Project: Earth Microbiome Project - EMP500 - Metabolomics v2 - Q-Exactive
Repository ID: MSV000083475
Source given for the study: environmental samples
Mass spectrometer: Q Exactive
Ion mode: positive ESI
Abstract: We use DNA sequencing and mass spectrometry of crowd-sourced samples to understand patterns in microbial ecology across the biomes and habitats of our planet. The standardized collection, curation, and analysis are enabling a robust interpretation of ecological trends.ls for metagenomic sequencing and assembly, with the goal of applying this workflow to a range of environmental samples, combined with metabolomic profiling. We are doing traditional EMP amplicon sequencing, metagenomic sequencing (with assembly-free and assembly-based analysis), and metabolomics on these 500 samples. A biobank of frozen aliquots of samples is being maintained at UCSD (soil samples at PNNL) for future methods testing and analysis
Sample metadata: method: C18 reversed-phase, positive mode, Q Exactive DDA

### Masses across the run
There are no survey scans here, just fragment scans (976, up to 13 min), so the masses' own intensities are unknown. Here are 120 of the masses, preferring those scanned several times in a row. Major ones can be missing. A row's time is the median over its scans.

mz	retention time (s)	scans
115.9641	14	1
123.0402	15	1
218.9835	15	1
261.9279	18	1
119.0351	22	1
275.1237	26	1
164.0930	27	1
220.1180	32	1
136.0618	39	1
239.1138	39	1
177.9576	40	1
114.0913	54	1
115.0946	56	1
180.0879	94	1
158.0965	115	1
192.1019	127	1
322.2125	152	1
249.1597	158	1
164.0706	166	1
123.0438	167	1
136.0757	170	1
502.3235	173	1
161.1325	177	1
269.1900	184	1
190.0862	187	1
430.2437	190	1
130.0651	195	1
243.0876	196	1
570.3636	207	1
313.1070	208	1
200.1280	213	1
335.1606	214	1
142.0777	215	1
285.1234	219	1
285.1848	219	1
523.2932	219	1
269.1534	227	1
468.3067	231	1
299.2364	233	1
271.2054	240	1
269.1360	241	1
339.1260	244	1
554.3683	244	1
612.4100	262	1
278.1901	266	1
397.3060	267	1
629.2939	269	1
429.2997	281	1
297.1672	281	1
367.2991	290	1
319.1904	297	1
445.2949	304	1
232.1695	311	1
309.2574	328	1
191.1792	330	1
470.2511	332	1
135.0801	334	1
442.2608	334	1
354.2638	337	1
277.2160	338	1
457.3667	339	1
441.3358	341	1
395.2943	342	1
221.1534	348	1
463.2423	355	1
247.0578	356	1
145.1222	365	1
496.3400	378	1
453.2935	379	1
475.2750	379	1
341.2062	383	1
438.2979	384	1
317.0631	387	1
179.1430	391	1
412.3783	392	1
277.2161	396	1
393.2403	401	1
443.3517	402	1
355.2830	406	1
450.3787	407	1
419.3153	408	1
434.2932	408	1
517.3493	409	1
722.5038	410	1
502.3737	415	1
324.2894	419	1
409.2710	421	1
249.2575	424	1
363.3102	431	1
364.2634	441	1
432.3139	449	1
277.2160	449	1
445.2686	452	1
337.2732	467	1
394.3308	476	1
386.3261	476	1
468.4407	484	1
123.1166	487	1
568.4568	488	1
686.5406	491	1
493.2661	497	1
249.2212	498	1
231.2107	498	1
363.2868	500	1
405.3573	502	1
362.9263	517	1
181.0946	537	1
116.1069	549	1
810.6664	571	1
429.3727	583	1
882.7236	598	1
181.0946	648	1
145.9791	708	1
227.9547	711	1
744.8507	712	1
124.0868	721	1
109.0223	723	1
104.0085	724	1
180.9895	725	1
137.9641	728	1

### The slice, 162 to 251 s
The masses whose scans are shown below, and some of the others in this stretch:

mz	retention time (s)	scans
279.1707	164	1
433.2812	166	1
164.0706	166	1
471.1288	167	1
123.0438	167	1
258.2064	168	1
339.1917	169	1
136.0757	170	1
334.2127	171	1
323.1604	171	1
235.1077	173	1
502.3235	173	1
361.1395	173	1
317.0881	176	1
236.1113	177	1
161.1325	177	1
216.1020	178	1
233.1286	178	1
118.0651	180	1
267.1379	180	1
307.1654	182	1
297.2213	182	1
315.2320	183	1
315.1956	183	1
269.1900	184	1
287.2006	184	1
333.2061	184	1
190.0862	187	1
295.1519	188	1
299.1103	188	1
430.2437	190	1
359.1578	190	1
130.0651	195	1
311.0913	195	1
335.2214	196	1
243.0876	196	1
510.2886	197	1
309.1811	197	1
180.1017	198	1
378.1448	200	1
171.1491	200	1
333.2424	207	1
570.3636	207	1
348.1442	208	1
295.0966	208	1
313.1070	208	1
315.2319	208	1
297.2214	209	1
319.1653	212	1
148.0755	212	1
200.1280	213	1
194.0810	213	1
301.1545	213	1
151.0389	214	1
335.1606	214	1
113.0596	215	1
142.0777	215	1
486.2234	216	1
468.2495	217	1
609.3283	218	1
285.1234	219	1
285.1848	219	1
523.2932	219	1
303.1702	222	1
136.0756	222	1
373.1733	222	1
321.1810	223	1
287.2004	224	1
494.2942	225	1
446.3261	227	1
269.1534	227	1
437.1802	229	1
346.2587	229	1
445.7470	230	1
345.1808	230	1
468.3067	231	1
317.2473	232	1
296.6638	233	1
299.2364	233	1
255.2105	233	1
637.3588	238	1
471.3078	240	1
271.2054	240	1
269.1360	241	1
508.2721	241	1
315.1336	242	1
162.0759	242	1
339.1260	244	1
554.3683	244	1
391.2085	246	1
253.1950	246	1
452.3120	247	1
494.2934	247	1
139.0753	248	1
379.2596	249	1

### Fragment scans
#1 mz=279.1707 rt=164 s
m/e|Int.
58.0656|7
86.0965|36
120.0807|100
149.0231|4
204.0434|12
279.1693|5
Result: Ion C15H23N2O3+, likely [M+H]+ of C15H22N2O3; structure open. Likely class: Carboxylic acids and derivatives.
Structure candidates for C15H22N2O3 [M+H]+, most likely first:
  H-Leu-Phe-OH, CC(C)CC(N)C(=O)NC(Cc1ccccc1)C(=O)O, p=0.12
  H-Phe-Leu-OH, CC(C)CC(NC(=O)C(N)Cc1ccccc1)C(=O)O, p=0.06
  H-Ile-Phe, CCC(C)C(N)C(=O)NC(Cc1ccccc1)C(=O)O, p=0.05
  Phenylalanylisoleucine, CCC(C)C(NC(=O)C(N)Cc1ccccc1)C(=O)O, p=0.03
  something else, p=0.74
Annotated peaks:
  m/z 279.1693 C15H23N2O3+ precursor
  m/z 149.0231 C8H5O3+
  m/z 120.0807 C8H10N+
  m/z 86.0965 C5H12N+
  m/z 58.0656 C3H8N+

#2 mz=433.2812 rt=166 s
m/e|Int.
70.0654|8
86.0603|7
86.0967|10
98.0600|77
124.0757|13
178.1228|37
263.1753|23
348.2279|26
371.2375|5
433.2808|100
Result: Tentatively O=C1CCCN1CCC(CC(CCN1CCCC1=O)N1CCCC1=O)N1CCCC1=O (C23H36N4O4, [M+H]+).
Structure candidates for C23H36N4O4 [M+H]+, most likely first:
  O=C1CCCN1CCC(CC(CCN1CCCC1=O)N1CCCC1=O)N1CCCC1=O, p=0.70
  something else, p=0.30
Annotated peaks:
  m/z 433.2808 C23H37N4O4+ precursor
  m/z 348.2279 C19H30N3O3+ (loss of C4H7NO)
  m/z 263.1753 C15H23N2O2+
  m/z 178.1228 C11H16NO+
  m/z 124.0757 C7H10NO+
  m/z 98.0600 C5H8NO+
  m/z 86.0967 C5H12N+
  m/z 86.0603 C4H8NO+
  m/z 70.0654 C4H8N+

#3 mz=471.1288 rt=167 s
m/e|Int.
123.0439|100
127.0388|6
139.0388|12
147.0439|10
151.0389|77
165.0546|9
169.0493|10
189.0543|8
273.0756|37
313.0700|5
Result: Best ion formula, uncertain: C24H23O10+.
Annotated peaks:
  m/z 313.0700 C17H13O6+
  m/z 273.0756 C15H13O5+
  m/z 189.0543 C11H9O3+
  m/z 169.0493 C8H9O4+
  m/z 165.0546 C9H9O3+
  m/z 151.0389 C8H7O3+
  m/z 147.0439 C9H7O2+
  m/z 139.0388 C7H7O3+
  m/z 127.0388 C6H7O3+
  m/z 123.0439 C7H7O2+

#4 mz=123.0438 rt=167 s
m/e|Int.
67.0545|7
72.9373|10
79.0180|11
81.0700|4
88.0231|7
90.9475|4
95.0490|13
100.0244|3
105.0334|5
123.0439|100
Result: Ion C7H7O2+, likely [M+H]+ of C7H6O2; structure open.
Annotated peaks:
  m/z 123.0439 C7H7O2+ precursor
  m/z 105.0334 C7H5O+ (loss of H2O)
  m/z 95.0490 C6H7O+ (loss of CO)
  m/z 79.0180 C5H3O+ (loss of C2H4O)
  m/z 67.0545 C5H7+ (loss of C2O2)

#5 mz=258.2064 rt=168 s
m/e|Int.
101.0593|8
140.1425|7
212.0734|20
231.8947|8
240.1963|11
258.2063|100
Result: Ion C14H28NO3+, likely [M+H]+ of C14H27NO3; structure open.

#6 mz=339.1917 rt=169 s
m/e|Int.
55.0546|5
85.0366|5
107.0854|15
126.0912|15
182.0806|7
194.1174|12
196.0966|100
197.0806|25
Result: Formula candidates: C17H27N2O5+, score 0.67. Top candidate: [M+H]+ of C17H26N2O5. Assuming C17H27N2O5+: peaks explained: 197.0806 C10H13O4+, 196.0966 C10H14NO3+, 194.1174 C11H16NO2+, 182.0806 C9H12NO3+, 126.0912 C7H12NO+, 107.0854 C8H11+, 55.0546 C4H7+.

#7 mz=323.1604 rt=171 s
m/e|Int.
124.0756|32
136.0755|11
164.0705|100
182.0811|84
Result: Best ion formula, uncertain: C16H23N2O5+.
Annotated peaks:
  m/z 182.0811 C9H12NO3+
  m/z 164.0705 C9H10NO2+
  m/z 136.0755 C8H10NO+
  m/z 124.0756 C7H10NO+

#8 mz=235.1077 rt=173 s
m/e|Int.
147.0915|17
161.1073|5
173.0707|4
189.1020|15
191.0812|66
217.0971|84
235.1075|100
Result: Tentatively 4-(2-hydroxyethyl)-6,7-dimethyl-1H-quinoxaline-2,3-dione, Cc1cc2[nH]c(=O)c(=O)n(CCO)c2cc1C (C12H14N2O3, [M+H]+). Likely class: Diazanaphthalenes.
Structure candidates for C12H14N2O3 [M+H]+, most likely first:
  4-(2-hydroxyethyl)-6,7-dimethyl-1H-quinoxaline-2,3-dione, Cc1cc2[nH]c(=O)c(=O)n(CCO)c2cc1C, p=0.59
  something else, p=0.41
Annotated peaks:
  m/z 235.1075 C12H15N2O3+ precursor
  m/z 217.0971 C12H13N2O2+ (loss of H2O)
  m/z 191.0812 C10H11N2O2+ (loss of C2H4O)
  m/z 189.1020 C11H13N2O+ (loss of CH2O2)
  m/z 173.0707 C10H9N2O+ (loss of C2H6O2)
  m/z 161.1073 C10H13N2+ (loss of C2H2O3)
  m/z 147.0915 C9H11N2+ (loss of C3H4O3)

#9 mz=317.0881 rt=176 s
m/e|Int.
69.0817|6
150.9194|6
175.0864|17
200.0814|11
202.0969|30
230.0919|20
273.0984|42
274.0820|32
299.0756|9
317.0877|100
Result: Ion C14H13N4O5+, likely [M+H]+ of C14H12N4O5; structure open.
Structure candidates for C14H12N4O5 [M+H]+, most likely first:
  Cn1c(=O)n(C)c2cc(-n3cc(C(=O)O)c(=O)[nH]c3=O)ccc21, p=0.10
  something else, p=0.90
Annotated peaks:
  m/z 317.0877 C14H13N4O5+ precursor
  m/z 274.0820 C13H12N3O4+ (loss of HNCO)
  m/z 273.0984 C13H13N4O3+ (loss of CO2)
  m/z 230.0919 C12H12N3O2+ (loss of C2HNO3)
  m/z 202.0969 C11H12N3O+
  m/z 200.0814 C11H10N3O+
  m/z 175.0864 C10H11N2O+

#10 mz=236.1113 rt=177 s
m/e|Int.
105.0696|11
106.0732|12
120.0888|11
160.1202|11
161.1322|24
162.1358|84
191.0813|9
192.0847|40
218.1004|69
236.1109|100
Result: Best ion formula, uncertain: C8H15N5NaO2+. This scan alone may not settle the call.
Structure candidates for C8H15N5O2 [M+Na]+, most likely first:
  oxdralazine, NNc1ccc(N(CCO)CCO)nn1, p=0.18
  something else, p=0.82
Annotated peaks:
  m/z 236.1109 C8H15N5NaO2+ precursor
  m/z 218.1004 C8H13N5NaO+ (loss of H2O)
  m/z 192.0847 C6H11N5NaO+ (loss of C2H4O)

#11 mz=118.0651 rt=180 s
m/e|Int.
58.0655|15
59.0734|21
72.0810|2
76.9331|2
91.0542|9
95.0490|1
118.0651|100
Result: Composition C8H8N+; not identified further. May be an in-source fragment.

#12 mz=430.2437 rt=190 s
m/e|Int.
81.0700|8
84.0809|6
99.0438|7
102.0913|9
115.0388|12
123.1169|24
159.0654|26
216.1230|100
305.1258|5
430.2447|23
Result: Likely COC(=O)CCC(=O)OCCN1C(C)(C)CC(OC(=O)CCC(=O)OC)CC1(C)C (C21H35NO8, [M+H]+). Likely class: Carboxylic acids and derivatives.
Structure candidates for C21H35NO8 [M+H]+, most likely first:
  COC(=O)CCC(=O)OCCN1C(C)(C)CC(OC(=O)CCC(=O)OC)CC1(C)C, p=0.77
  something else, p=0.23
Annotated peaks:
  m/z 430.2447 C21H36NO8+ precursor
  m/z 216.1230 C10H18NO4+
  m/z 159.0654 C7H11O4+ (piece *CCOC(=O)CCC(=O)OC)
  m/z 123.1169 C9H15+
  m/z 115.0388 C5H7O3+ (piece *C(=O)CCC(=O)OC)
  m/z 102.0913 C5H12NO+
  m/z 99.0438 C5H7O2+
  m/z 84.0809 C5H10N+ tetrahydropyridinium (piperidine type)
  m/z 81.0700 C6H9+

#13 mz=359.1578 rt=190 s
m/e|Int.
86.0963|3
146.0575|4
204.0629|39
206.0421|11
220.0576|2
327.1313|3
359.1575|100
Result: Best ion formula, uncertain: C17H24N2NaO5+.
Annotated peaks:
  m/z 359.1575 C17H24N2NaO5+ precursor
  m/z 327.1313 C16H20N2NaO4+ (loss of CH4O)
  m/z 220.0576 C9H11NNaO4+
  m/z 206.0421 C8H9NNaO4+
  m/z 204.0629 C9H11NNaO3+
  m/z 146.0575 C7H9NNaO+
  m/z 86.0963 C5H12N+

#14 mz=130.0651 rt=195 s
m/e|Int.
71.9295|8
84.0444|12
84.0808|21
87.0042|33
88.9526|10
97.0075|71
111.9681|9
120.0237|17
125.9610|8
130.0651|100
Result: Best ion formula, uncertain: C9H8N+. Much of the strong signal is not assigned to this ion.

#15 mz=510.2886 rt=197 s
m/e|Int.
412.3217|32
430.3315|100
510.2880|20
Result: Best ion formula, uncertain: C27H44NO6S+. Likely class: Steroids and steroid derivatives. This scan alone may not settle the call.
Annotated peaks:
  m/z 510.2880 C27H44NO6S+ precursor
  m/z 430.3315 C27H44NO3+ (loss of SO3)
  m/z 412.3217 C27H42NO2+ (loss of H2O4S)

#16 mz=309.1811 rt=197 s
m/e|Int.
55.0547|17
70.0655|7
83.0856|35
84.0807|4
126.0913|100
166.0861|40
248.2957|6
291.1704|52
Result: Ion C16H25N2O4+, likely [M+H]+ of C16H24N2O4; structure open. This scan alone may not settle the call.
Annotated peaks:
  m/z 291.1704 C16H23N2O3+ (loss of H2O)
  m/z 166.0861 C9H12NO2+
  m/z 126.0913 C7H12NO+
  m/z 84.0807 C5H10N+
  m/z 83.0856 C6H11+
  m/z 70.0655 C4H8N+
  m/z 55.0547 C4H7+

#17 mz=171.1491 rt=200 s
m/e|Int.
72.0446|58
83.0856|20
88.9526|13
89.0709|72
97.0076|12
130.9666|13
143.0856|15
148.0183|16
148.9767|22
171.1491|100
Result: Likely 3-Cyclohexyl-1,1-dimethylurea, CN(C)C(=O)NC1CCCCC1 (C9H18N2O, [M+H]+).
Structure candidates for C9H18N2O [M+H]+, most likely first:
  3-Cyclohexyl-1,1-dimethylurea, CN(C)C(=O)NC1CCCCC1, p=0.71
  something else, p=0.29
Annotated peaks:
  m/z 171.1491 C9H19N2O+ precursor
  m/z 89.0709 C3H9N2O+ (loss of C6H10)
  m/z 83.0856 C6H11+ (piece *C1CCCCC1)
  m/z 72.0446 C3H6NO+ (loss of C6H13N)

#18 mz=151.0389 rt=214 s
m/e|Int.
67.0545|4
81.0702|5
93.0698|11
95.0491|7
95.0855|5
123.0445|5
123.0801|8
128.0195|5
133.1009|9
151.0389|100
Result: Best ion formula, uncertain: C8H7O3+.

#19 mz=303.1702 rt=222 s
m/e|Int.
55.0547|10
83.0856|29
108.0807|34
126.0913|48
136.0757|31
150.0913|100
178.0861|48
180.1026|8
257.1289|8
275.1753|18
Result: Composition C17H23N2O3+; not identified further.
Annotated peaks:
  m/z 275.1753 C16H23N2O2+ (loss of CO)
  m/z 257.1289 C15H17N2O2+ (loss of C2H6O)
  m/z 180.1026 C10H14NO2+
  m/z 178.0861 C10H12NO2+
  m/z 150.0913 C9H12NO+
  m/z 136.0757 C8H10NO+
  m/z 126.0913 C7H12NO+
  m/z 108.0807 C7H10N+
  m/z 83.0856 C6H11+
  m/z 55.0547 C4H7+

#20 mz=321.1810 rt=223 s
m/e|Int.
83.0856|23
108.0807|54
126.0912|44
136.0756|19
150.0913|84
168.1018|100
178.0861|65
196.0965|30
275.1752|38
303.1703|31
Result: Ion C17H25N2O4+, likely [M+H]+ of C17H24N2O4; structure open.
Annotated peaks:
  m/z 303.1703 C17H23N2O3+ (loss of H2O)
  m/z 275.1752 C16H23N2O2+ (loss of CH2O2)
  m/z 196.0965 C10H14NO3+
  m/z 178.0861 C10H12NO2+
  m/z 168.1018 C9H14NO2+
  m/z 150.0913 C9H12NO+
  m/z 136.0756 C8H10NO+
  m/z 126.0912 C7H12NO+
  m/z 108.0807 C7H10N+
  m/z 83.0856 C6H11+

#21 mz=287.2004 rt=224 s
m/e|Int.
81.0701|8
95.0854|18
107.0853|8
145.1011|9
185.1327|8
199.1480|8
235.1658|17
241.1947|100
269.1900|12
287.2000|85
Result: Composition C19H27O2+; not identified further.
Annotated peaks:
  m/z 287.2000 C19H27O2+ precursor
  m/z 269.1900 C19H25O+ (loss of H2O)
  m/z 241.1947 C18H25+ (loss of CH2O2)
  m/z 199.1480 C15H19+ (loss of C4H8O2)
  m/z 185.1327 C14H17+
  m/z 145.1011 C11H13+
  m/z 107.0853 C8H11+
  m/z 95.0854 C7H11+
  m/z 81.0701 C6H9+

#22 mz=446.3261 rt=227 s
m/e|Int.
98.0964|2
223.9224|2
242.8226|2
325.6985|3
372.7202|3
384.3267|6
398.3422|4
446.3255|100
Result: Best ion formula, uncertain: C27H44NO4+.

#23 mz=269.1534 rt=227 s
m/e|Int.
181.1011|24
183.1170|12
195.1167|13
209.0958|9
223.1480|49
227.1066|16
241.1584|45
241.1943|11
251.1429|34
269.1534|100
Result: Composition C18H21O2+; not identified further.
Annotated peaks:
  m/z 269.1534 C18H21O2+ precursor
  m/z 251.1429 C18H19O+ (loss of H2O)
  m/z 241.1584 C17H21O+ (loss of CO)
  m/z 227.1066 C15H15O2+ (loss of C3H6)
  m/z 223.1480 C17H19+ (loss of CH2O2)
  m/z 209.0958 C15H13O+ (loss of C3H8O)
  m/z 195.1167 C15H15+ (loss of C3H6O2)
  m/z 183.1170 C14H15+ (loss of C4H6O2)
  m/z 181.1011 C14H13+ (loss of C4H8O2)

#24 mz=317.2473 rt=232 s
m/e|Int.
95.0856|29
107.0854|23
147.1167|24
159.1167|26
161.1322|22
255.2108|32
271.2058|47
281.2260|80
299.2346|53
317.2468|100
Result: Tentatively pregnenolone, CC(=O)C1CCC2C3CC=C4CC(O)CCC4(C)C3CCC12C or a related isomer (C21H32O2, [M+H]+). Likely class: Steroids and steroid derivatives.
Structure candidates for C21H32O2 [M+H]+, most likely first:
  pregnenolone, CC(=O)C1CCC2C3CC=C4CC(O)CCC4(C)C3CCC12C, p=0.49
  CC(=O)C1CCC2C3CC=C4CCCC(O)C4(C)C3CCC12C, p=0.05
  something else, p=0.46
Annotated peaks:
  m/z 317.2468 C21H33O2+ precursor
  m/z 281.2260 C21H29+ (loss of 2 H2O)
  m/z 271.2058 C19H27O+ (loss of C2H6O)
  m/z 255.2108 C19H27+ (loss of C2H6O2)
  m/z 161.1322 C12H17+
  m/z 159.1167 C12H15+
  m/z 147.1167 C11H15+
  m/z 107.0854 C8H11+
  m/z 95.0856 C7H11+

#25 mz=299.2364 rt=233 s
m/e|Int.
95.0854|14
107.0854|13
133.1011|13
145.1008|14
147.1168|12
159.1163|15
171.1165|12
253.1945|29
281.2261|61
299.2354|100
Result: Appears at about the same time as scan 24, and the two masses fit one molecule, C21H32O2, as [M+H]+ there and [M+H-H2O]+ here. The ion is then C21H31O+.
Annotated peaks:
  m/z 299.2354 C21H31O+ precursor
  m/z 281.2261 C21H29+ (loss of H2O)
  m/z 253.1945 C19H25+ (loss of C2H6O)
  m/z 171.1165 C13H15+
  m/z 159.1163 C12H15+
  m/z 147.1168 C11H15+
  m/z 145.1008 C11H13+
  m/z 133.1011 C10H13+
  m/z 107.0854 C8H11+
  m/z 95.0854 C7H11+

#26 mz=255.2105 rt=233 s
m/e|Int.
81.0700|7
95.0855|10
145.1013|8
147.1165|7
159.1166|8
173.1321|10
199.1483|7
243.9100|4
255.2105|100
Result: Composition C19H27+; not identified further. Likely class: Steroids and steroid derivatives.
Annotated peaks:
  m/z 255.2105 C19H27+ precursor
  m/z 199.1483 C15H19+ (loss of C4H8)
  m/z 173.1321 C13H17+ (loss of C6H10)
  m/z 159.1166 C12H15+ (loss of C7H12)
  m/z 147.1165 C11H15+
  m/z 145.1013 C11H13+
  m/z 95.0855 C7H11+
  m/z 81.0700 C6H9+

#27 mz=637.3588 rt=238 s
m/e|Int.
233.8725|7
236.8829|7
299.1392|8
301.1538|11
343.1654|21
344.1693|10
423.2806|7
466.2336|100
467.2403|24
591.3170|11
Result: Best ion formula, uncertain: C35H49N4O7+.
Annotated peaks:
  m/z 591.3170 C33H43N4O6+ (loss of C2H6O)
  m/z 467.2403 C26H33N3O5+•
  m/z 466.2336 C26H32N3O5+
  m/z 343.1654 C19H23N2O4+
  m/z 301.1538 C17H21N2O3+
  m/z 299.1392 C17H19N2O3+

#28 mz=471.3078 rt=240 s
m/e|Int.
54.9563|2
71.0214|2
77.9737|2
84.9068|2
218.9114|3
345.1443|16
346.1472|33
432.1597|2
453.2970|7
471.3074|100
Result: Best ion formula, uncertain: C27H44NaO5+. Another ion of the same compound would help confirm this.

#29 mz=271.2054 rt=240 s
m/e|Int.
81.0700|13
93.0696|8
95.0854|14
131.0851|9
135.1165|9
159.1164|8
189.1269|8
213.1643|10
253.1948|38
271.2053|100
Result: Composition C19H27O+; not identified further. Likely class: Steroids and steroid derivatives.
Annotated peaks:
  m/z 271.2053 C19H27O+ precursor
  m/z 253.1948 C19H25+ (loss of H2O)
  m/z 213.1643 C16H21+ (loss of C3H6O)
  m/z 189.1269 C13H17O+ (loss of C6H10)
  m/z 159.1164 C12H15+
  m/z 135.1165 C10H15+
  m/z 131.0851 C10H11+
  m/z 95.0854 C7H11+
  m/z 93.0696 C7H9+
  m/z 81.0700 C6H9+

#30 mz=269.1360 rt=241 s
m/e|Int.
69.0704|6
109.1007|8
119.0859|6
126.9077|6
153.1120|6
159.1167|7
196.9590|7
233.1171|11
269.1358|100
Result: Composition C12H22NaO5+; not identified further. Another ion of the same compound would help confirm this.

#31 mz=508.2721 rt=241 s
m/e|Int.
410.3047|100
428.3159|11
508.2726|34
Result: Composition C27H42NO6S+; not identified further. Likely class: Steroids and steroid derivatives.
Annotated peaks:
  m/z 508.2726 C27H42NO6S+ precursor
  m/z 428.3159 C27H42NO3+ (loss of SO3)
  m/z 410.3047 C27H40NO2+ (loss of H2O4S)

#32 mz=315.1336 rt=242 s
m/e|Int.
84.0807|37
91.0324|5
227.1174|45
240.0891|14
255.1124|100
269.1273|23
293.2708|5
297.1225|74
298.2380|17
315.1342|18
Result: Ion C17H19N2O4+, likely [M+H]+ of C17H18N2O4; structure open.
Annotated peaks:
  m/z 315.1342 C17H19N2O4+ precursor
  m/z 297.1225 C17H17N2O3+ (loss of H2O)
  m/z 255.1124 C15H15N2O2+ (loss of C2H4O2)
  m/z 240.0891 C14H12N2O2+•
  m/z 227.1174 C14H15N2O+ (loss of C3H4O3)
  m/z 84.0807 C5H10N+

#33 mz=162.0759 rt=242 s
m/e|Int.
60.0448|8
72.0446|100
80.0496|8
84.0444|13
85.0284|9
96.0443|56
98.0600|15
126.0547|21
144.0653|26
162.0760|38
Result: Composition C6H12NO4+; not identified further. Likely class: Organooxygen compounds.
Annotated peaks:
  m/z 162.0760 C6H12NO4+ precursor
  m/z 144.0653 C6H10NO3+ (loss of H2O)
  m/z 126.0547 C6H8NO2+ (loss of 2 H2O)
  m/z 98.0600 C5H8NO+ (loss of CH2O2 + H2O)
  m/z 96.0443 C5H6NO+
  m/z 85.0284 C4H5O2+ (loss of C2H7NO2)
  m/z 84.0444 C4H6NO+ (loss of C2H6O3)
  m/z 80.0496 C5H6N+
  m/z 72.0446 C3H6NO+ (loss of C3H6O3)
  m/z 60.0448 C2H6NO+

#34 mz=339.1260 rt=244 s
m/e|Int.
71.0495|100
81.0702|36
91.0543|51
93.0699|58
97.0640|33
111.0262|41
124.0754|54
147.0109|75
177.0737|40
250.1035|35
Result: Best ion formula, uncertain: C17H23O5S+. This scan alone may not settle the call.
Annotated peaks:
  m/z 177.0737 C11H13S+
  m/z 147.0109 C5H7O3S+
  m/z 111.0262 C6H7S+
  m/z 97.0640 C6H9O+
  m/z 93.0699 C7H9+
  m/z 91.0543 C7H7+
  m/z 81.0702 C6H9+
  m/z 71.0495 C4H7O+

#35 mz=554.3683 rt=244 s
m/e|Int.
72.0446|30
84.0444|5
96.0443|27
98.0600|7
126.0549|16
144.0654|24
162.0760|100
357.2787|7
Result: Ion C30H52NO8+, likely [M+H]+ of C30H51NO8; structure open. Likely class: Steroids and steroid derivatives.
Annotated peaks:
  m/z 357.2787 C24H37O2+
  m/z 162.0760 C6H12NO4+
  m/z 144.0654 C6H10NO3+
  m/z 126.0549 C6H8NO2+
  m/z 98.0600 C5H8NO+
  m/z 96.0443 C5H6NO+
  m/z 84.0444 C4H6NO+
  m/z 72.0446 C3H6NO+

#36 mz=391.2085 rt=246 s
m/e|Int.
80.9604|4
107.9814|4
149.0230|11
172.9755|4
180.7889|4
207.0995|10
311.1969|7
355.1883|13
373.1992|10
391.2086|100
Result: Composition C20H32NaO6+; not identified further.
Annotated peaks:
  m/z 391.2086 C20H32NaO6+ precursor
  m/z 373.1992 C20H30NaO5+ (loss of H2O)
  m/z 207.0995 C10H16NaO3+
  m/z 149.0230 C8H5O3+

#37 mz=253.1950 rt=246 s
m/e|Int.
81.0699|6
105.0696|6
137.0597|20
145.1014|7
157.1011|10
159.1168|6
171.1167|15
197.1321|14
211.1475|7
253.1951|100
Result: Best ion formula, uncertain: C19H25+.
Structure candidates, most likely first:
  Dehydroepiandrosterone, CC12CCC3C(CC=C4CC(O)CCC43C)C1CCC2=O as [M+H-2H2O]+, p=0.07
  CC12CCC(O)CC1=CCC1C2CCC23CC2=CCC13 as [M+H-H2O]+, p=0.05
  CC12C=CCC1C1C(O)C=C3CC(O)CCC3(C)C1CC2 as [M+H-2H2O]+ (in silico), p=0.03
  something else, p=0.85
Annotated peaks:
  m/z 253.1951 C19H25+ precursor
  m/z 211.1475 C16H19+ (loss of C3H6)
  m/z 197.1321 C15H17+ (loss of C4H8)
  m/z 171.1167 C13H15+ (loss of C6H10)
  m/z 159.1168 C12H15+ (loss of C7H10)
  m/z 157.1011 C12H13+ (loss of C7H12)
  m/z 145.1014 C11H13+
  m/z 105.0696 C8H9+
  m/z 81.0699 C6H9+

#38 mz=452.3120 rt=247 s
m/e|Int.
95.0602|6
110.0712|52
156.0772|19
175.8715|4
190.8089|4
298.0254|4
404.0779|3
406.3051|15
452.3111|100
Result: Ion C24H42N3O5+, likely [M+H]+ of C24H41N3O5; structure open. Likely class: Carboxylic acids and derivatives.
Structure candidates for C24H41N3O5 [M+H]+, most likely first:
  O=C(O)CCCCCCCCCCCCCCCCC(=O)NC(Cc1cnc[nH]1)C(=O)O (in silico), p=0.12
  O=C(CCCCCCCC1OC1CCCCCCCCO)NC(Cc1cnc[nH]1)C(=O)O (in silico), p=0.04
  something else, p=0.84
Annotated peaks:
  m/z 452.3111 C24H42N3O5+ precursor
  m/z 406.3051 C23H40N3O3+ (loss of CH2O2)
  m/z 156.0772 C6H10N3O2+
  m/z 110.0712 C5H8N3+
  m/z 95.0602 C5H7N2+

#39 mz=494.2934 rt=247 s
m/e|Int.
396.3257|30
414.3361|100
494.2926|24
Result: Best ion formula, uncertain: C27H44NO5S+.
Annotated peaks:
  m/z 494.2926 C27H44NO5S+ precursor
  m/z 414.3361 C27H44NO2+ (loss of SO3)
  m/z 396.3257 C27H42NO+ (loss of H2O4S)

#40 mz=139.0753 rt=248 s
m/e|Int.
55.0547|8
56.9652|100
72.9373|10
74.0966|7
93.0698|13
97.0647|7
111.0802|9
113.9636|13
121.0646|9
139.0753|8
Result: Composition C8H11O2+; not identified further. Much of the strong signal is not assigned to this ion.

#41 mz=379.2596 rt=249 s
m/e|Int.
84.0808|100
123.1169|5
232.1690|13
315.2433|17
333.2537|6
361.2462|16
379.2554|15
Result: Ion C21H35N2O4+; neutral C21H34N2O4, RDBE 6; structure open.
Annotated peaks:
  m/z 379.2554 C21H35N2O4+ precursor
  m/z 333.2537 C20H33N2O2+ (loss of CH2O2)
  m/z 315.2433 C20H31N2O+ (loss of CH2O2 + H2O)
  m/z 232.1690 C15H22NO+
  m/z 123.1169 C9H15+
  m/z 84.0808 C5H10N+

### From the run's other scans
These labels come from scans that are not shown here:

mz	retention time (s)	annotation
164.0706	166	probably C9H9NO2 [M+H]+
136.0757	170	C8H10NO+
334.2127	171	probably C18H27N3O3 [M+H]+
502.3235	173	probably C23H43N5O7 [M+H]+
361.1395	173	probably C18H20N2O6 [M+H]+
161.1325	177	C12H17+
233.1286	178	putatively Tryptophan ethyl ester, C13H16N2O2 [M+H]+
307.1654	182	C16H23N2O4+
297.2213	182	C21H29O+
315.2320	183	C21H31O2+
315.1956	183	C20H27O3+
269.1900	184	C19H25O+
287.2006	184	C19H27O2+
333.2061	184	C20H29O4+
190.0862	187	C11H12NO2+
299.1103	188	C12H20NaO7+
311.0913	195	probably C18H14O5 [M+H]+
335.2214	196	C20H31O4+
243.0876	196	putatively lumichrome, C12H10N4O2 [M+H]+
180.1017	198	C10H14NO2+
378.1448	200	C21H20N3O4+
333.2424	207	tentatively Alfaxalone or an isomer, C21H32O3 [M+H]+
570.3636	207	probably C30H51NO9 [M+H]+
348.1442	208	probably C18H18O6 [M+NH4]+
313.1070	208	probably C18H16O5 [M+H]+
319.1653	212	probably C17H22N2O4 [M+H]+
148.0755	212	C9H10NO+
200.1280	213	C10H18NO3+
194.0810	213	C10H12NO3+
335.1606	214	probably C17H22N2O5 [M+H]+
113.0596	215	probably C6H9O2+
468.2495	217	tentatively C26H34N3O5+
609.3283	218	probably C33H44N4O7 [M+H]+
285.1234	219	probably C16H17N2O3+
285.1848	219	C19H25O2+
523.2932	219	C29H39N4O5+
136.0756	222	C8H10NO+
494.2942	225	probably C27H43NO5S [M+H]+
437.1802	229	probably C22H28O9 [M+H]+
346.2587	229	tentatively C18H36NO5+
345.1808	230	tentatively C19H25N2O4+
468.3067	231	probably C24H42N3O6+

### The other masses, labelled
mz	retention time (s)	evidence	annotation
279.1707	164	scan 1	probably C15H22N2O3 [M+H]+
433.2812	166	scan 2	tentatively O=C1CCCN1CCC(CC(CCN1CCCC1=O)N1CCCC1=O)N1CCCC1=O, C23H36N4O4 [M+H]+, usually a lab contaminant
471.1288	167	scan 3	tentatively C24H23O10+
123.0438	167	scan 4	probably C7H6O2 [M+H]+
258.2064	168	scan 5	probably C14H27NO3 [M+H]+
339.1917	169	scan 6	unknown
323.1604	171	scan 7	tentatively C16H23N2O5+
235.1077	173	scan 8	tentatively 4-(2-hydroxyethyl)-6,7-dimethyl-1H-quinoxaline-2,3-dione, C12H14N2O3 [M+H]+
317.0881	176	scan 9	probably C14H12N4O5 [M+H]+
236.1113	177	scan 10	tentatively C8H15N5NaO2+
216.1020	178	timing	probably [M+H-NH3]+ of the molecule that gives 233.1286 (putatively Tryptophan ethyl ester)
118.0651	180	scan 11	probably C8H8N+
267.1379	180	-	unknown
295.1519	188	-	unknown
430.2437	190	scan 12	likely COC(=O)CCC(=O)OCCN1C(C)(C)CC(OC(=O)CCC(=O)OC)CC1(C)C, C21H35NO8 [M+H]+, usually a lab contaminant
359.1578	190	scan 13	tentatively C17H24N2NaO5+
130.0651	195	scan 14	tentatively C9H8N+ (the spectrum may be mixed)
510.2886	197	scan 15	tentatively C27H44NO6S+
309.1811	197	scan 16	probably C16H24N2O4 [M+H]+
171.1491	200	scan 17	likely 3-Cyclohexyl-1,1-dimethylurea, C9H18N2O [M+H]+
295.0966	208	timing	probably [M+H-H2O]+ of the molecule that gives 313.1070 (C18H16O5)
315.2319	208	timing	probably [M+H-H2O]+ of the molecule that gives 333.2424 (tentatively Alfaxalone or an isomer)
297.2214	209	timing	probably [M+H-2H2O]+ of the molecule that gives 333.2424 (tentatively Alfaxalone or an isomer)
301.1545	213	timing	probably [M+H-H2O]+ of the molecule that gives 319.1653 (C17H22N2O4)
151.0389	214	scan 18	tentatively C8H7O3+
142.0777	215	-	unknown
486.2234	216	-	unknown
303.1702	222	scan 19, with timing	probably [M+H-H2O]+ of the molecule that gives 321.1810 (C17H24N2O4)
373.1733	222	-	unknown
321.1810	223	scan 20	probably C17H24N2O4 [M+H]+
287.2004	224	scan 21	C19H27O2+
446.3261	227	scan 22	tentatively C27H44NO4+
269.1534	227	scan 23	C18H21O2+
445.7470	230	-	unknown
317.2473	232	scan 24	tentatively pregnenolone or an isomer, C21H32O2 [M+H]+
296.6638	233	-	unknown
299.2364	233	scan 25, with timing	probably [M+H-H2O]+ of the molecule that gives 317.2473 (tentatively pregnenolone or an isomer)
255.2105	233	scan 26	C19H27+
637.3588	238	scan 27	tentatively C35H49N4O7+
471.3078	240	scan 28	tentatively C27H44NaO5+
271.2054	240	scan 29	C19H27O+
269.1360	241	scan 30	probably C12H22NaO5+
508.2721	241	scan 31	C27H42NO6S+
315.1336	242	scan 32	probably C17H18N2O4 [M+H]+
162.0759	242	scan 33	C6H12NO4+
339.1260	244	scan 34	tentatively C17H23O5S+
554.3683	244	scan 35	probably C30H51NO8 [M+H]+
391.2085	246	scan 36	C20H32NaO6+
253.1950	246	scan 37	tentatively C19H25+
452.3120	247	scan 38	probably C24H41N3O5 [M+H]+
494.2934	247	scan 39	tentatively C27H44NO5S+
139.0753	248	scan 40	probably C8H11O2+ (the spectrum may be mixed)
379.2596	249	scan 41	C21H35N2O4+

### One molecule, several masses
- At 178 s, 2 masses probably come from one molecule, putatively Tryptophan ethyl ester (C13H16N2O2): 233.1286 [M+H]+ and 216.1020 [M+H-NH3]+.
- At 207 s, 3 masses probably come from one molecule, tentatively Alfaxalone or an isomer (C21H32O3): 333.2424 [M+H]+, 315.2319 [M+H-H2O]+ and 297.2214 [M+H-2H2O]+.
- At 208 s, 2 masses probably come from one molecule, C18H16O5: 313.1070 [M+H]+ and 295.0966 [M+H-H2O]+.
- At 212 s, 2 masses probably come from one molecule, C17H22N2O4: 319.1653 [M+H]+ and 301.1545 [M+H-H2O]+.
- At 223 s, 2 masses probably come from one molecule, C17H24N2O4: 321.1810 [M+H]+ and 303.1702 [M+H-H2O]+.
- At 232 s, 2 masses probably come from one molecule, tentatively pregnenolone or an isomer (C21H32O2): 317.2473 [M+H]+ and 299.2364 [M+H-H2O]+.